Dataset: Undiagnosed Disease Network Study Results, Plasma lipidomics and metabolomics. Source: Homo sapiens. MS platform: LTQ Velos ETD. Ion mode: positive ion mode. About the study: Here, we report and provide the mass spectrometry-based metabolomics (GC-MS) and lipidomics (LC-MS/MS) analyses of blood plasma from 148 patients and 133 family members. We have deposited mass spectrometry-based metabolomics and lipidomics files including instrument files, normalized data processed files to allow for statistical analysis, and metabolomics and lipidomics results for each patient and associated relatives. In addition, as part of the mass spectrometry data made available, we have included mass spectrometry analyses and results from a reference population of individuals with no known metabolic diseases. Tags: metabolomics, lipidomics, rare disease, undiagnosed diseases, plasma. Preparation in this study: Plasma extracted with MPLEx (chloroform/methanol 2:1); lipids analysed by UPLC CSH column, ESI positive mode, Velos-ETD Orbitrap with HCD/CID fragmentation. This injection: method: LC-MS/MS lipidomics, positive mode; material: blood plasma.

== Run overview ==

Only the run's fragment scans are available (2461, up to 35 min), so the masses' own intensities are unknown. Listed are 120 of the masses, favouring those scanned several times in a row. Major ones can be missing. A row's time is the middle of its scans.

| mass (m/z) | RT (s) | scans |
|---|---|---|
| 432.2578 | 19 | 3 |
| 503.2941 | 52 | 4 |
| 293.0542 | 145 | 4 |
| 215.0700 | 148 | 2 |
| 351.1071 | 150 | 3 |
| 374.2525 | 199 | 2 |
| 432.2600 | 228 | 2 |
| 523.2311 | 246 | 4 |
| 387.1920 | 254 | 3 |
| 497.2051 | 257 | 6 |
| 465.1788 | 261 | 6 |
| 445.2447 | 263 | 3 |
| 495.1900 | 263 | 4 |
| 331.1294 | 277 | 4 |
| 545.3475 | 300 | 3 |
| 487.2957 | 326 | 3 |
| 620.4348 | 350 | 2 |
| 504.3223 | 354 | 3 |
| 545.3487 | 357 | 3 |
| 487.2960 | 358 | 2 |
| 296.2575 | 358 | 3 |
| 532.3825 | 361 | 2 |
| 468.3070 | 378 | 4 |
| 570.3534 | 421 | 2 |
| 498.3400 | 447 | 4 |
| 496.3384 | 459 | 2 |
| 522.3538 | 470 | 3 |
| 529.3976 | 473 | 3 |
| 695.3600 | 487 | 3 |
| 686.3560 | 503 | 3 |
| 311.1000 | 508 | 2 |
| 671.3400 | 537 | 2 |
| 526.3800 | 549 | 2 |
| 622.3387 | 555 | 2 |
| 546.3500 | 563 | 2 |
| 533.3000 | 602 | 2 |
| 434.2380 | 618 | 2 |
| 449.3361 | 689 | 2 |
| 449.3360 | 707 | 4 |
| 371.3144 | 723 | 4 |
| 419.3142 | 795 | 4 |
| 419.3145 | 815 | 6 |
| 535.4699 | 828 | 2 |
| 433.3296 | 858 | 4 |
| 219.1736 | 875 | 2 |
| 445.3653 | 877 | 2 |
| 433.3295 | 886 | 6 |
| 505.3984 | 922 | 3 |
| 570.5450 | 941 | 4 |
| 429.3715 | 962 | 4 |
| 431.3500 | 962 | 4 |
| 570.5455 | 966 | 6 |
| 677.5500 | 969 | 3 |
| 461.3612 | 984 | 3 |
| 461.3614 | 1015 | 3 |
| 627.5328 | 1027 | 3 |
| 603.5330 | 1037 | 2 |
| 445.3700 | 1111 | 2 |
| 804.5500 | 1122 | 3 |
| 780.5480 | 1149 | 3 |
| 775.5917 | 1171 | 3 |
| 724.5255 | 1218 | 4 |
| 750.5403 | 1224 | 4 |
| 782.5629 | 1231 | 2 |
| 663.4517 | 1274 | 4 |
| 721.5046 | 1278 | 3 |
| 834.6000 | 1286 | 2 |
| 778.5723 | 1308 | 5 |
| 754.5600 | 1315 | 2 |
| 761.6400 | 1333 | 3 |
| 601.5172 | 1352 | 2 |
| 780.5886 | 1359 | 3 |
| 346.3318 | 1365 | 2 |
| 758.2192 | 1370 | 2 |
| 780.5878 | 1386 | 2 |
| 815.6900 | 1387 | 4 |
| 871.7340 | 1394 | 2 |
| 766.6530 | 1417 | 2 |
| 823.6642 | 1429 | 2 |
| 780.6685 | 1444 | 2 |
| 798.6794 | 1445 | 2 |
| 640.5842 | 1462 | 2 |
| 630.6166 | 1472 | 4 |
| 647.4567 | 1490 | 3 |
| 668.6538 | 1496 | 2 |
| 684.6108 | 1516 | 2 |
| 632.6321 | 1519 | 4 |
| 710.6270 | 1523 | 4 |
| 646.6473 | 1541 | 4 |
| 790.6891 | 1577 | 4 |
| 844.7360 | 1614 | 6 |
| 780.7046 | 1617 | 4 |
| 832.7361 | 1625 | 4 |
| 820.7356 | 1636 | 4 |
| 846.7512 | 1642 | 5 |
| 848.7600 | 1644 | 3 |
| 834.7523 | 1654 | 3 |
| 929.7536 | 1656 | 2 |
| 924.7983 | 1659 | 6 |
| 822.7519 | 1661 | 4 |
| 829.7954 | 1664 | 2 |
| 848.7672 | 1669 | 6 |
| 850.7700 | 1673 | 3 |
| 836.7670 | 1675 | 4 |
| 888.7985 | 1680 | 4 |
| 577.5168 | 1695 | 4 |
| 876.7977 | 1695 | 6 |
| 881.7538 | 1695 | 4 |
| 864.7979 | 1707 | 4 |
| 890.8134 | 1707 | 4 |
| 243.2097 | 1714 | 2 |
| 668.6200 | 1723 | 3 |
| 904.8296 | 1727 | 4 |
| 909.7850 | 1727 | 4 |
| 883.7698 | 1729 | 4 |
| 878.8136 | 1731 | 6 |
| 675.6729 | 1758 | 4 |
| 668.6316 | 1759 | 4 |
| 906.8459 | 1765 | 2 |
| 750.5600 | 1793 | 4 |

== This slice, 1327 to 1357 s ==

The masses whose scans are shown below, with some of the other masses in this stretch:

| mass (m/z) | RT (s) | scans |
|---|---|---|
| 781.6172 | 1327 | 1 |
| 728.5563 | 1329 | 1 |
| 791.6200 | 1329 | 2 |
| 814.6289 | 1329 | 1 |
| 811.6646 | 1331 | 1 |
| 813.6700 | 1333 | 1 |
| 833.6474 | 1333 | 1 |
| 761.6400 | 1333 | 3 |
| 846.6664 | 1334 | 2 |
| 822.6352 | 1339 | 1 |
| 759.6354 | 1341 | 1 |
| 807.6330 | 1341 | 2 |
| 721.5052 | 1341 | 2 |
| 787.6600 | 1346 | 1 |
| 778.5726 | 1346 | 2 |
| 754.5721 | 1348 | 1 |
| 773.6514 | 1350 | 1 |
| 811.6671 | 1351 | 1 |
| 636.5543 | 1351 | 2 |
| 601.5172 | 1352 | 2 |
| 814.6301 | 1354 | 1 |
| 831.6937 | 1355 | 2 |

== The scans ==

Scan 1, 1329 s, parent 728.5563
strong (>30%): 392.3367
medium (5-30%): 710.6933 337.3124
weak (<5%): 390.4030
Best ion formula, uncertain: C41H79NO7P+. This scan alone may not settle the call.

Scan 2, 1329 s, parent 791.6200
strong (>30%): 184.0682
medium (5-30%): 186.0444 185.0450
Best ion formula, uncertain: C47H84NO8+. The selected precursor is its M+1 isotope peak.

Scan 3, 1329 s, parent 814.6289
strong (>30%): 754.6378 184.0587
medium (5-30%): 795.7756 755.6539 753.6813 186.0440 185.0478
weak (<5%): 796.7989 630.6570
The ion is C46H89NO8P+. This scan alone may not settle the call.

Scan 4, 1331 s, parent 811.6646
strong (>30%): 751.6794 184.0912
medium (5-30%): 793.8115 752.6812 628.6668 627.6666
Best ion formula, uncertain: C47H92N2O6P+. This scan alone may not settle the call. Some main peaks are unassigned, so the spectrum may be mixed.

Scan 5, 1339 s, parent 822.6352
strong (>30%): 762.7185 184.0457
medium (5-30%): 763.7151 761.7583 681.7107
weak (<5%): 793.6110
Best ion formula, uncertain: C48H89NO7P+. This scan alone may not settle the call.

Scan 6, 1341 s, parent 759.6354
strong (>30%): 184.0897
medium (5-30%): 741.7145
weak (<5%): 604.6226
Best ion formula, uncertain: C43H88N2O6P+. This scan alone may not settle the call.

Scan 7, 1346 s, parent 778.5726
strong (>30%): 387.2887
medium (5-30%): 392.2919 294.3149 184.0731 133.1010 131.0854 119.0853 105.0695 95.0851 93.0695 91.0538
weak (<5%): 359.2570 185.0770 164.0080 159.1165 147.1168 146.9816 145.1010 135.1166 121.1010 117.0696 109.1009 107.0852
The ion is C45H81NO7P+.
Peak assignments:
m/z 392.2919 C20H43NO4P+
m/z 387.2887 C25H39O3+
m/z 294.3149 C20H40N+
m/z 184.0731 C5H15NO4P+
m/z 145.1010 C11H13+
m/z 133.1010 C10H13+
m/z 131.0854 C10H11+
m/z 121.1010 C9H13+
m/z 119.0853 C9H11+
m/z 107.0852 C8H11+
m/z 105.0695 C8H9+
m/z 95.0851 C7H11+
m/z 93.0695 C7H9+
m/z 91.0538 C7H7+

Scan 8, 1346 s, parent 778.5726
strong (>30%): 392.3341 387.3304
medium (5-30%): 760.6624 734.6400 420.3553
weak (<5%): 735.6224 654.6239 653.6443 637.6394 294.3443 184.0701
The ion is C45H81NO7P+. This scan alone may not settle the call.

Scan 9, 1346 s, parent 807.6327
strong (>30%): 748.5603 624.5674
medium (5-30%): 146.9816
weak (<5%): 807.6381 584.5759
Tentatively the lipid SM 40:2;O2 (C45H89N2O6P, [M+Na]+).
Peak assignments:
m/z 807.6381 C45H89N2NaO6P+ (precursor)
m/z 748.5603 C42H80NNaO6P+
m/z 624.5674 C40H75NNaO2+
m/z 146.9816 C2H5NaO4P+

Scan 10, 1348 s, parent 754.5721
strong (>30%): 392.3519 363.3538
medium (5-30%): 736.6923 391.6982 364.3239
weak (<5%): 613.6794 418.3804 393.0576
The ion is C43H81NO7P+. This scan alone may not settle the call.
Peak assignments:
m/z 392.3519 C25H46NO2+

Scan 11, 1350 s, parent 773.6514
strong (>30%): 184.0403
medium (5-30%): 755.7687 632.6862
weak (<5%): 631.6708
The ion is C44H90N2O6P+. This scan alone may not settle the call.

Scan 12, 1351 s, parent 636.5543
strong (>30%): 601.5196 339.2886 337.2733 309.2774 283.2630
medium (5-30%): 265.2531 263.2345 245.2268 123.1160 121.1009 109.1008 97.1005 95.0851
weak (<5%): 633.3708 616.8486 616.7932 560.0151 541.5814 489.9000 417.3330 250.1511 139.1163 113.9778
Level 3: DG 18:1_18:2 | C39H70O5 | [M+NH4]+.
Peak assignments:
m/z 601.5196 C39H69O4+
m/z 339.2886 C21H39O3+
m/z 337.2733 C21H37O3+
m/z 309.2774 C20H37O2+
m/z 283.2630 C18H35O2+
m/z 123.1160 C9H15+
m/z 121.1009 C9H13+
m/z 109.1008 C8H13+
m/z 97.1005 C7H13+
m/z 95.0851 C7H11+

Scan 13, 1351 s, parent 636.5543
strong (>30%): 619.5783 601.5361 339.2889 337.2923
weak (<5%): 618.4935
The ion is C39H74NO5+. This scan alone may not settle the call. Some main peaks are unassigned, so the spectrum may be mixed.

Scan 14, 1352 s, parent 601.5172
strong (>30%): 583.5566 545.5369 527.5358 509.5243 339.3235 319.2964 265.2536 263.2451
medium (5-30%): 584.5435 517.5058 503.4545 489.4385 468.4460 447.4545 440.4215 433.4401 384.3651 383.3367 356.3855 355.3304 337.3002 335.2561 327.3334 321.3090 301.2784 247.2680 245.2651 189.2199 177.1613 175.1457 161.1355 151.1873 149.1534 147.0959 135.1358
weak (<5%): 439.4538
Comes out with scan 12, and the two masses fit one molecule, C39H70O5, as [M+NH4]+ there and [M+H-H2O]+ here. That would make the ion C39H69O4+.

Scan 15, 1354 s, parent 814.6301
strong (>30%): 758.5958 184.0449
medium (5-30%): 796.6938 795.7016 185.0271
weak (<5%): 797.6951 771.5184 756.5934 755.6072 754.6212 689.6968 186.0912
Best ion formula, uncertain: C46H89NO8P+. This scan alone may not settle the call.

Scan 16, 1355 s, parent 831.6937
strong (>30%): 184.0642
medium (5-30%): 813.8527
C47H96N2O7P+; most likely C47H95N2O7P as [M+H]+. No structure assigned. This scan alone may not settle the call.

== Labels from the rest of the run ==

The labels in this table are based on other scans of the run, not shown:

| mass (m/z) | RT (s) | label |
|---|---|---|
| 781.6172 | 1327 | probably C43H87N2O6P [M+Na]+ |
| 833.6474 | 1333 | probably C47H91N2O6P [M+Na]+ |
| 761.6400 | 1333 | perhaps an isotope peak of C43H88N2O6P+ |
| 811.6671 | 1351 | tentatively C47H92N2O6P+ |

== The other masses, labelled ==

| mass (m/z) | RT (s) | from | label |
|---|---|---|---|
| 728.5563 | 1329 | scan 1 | tentatively C41H79NO7P+ |
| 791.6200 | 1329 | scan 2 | perhaps an isotope peak of C47H84NO8+ |
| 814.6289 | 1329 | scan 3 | probably C46H89NO8P+ |
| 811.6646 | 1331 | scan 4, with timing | probably [M+H]+ of the molecule that gives 833.6474 (C47H91N2O6P) |
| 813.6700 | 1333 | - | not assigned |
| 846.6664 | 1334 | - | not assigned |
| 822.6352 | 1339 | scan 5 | tentatively C48H89NO7P+ |
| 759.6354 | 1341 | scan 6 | tentatively C43H88N2O6P+ |
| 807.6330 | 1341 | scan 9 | tentatively SM 40:2;O2, C45H89N2O6P [M+Na]+ |
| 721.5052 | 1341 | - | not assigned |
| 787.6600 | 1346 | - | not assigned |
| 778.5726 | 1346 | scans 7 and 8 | C45H81NO7P+ |
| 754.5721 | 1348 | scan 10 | probably C43H81NO7P+ |
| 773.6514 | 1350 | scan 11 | probably C44H90N2O6P+ |
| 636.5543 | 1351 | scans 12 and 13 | DG 18:1_18:2, C39H70O5 [M+NH4]+ |
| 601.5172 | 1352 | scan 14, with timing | probably [M+H-H2O]+ of the molecule that gives 636.5543 (DG 18:1_18:2) |
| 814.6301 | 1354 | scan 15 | tentatively C46H89NO8P+ |
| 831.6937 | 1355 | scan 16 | probably C47H95N2O7P [M+H]+ |

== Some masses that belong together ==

- At 1333 s, 2 masses probably come from one molecule, C47H91N2O6P: 833.6474 [M+Na]+ and 811.6646 [M+H]+.
- At 1351 s, 2 masses probably come from one molecule, DG 18:1_18:2 (C39H70O5): 636.5543 [M+NH4]+ and 601.5172 [M+H-H2O]+.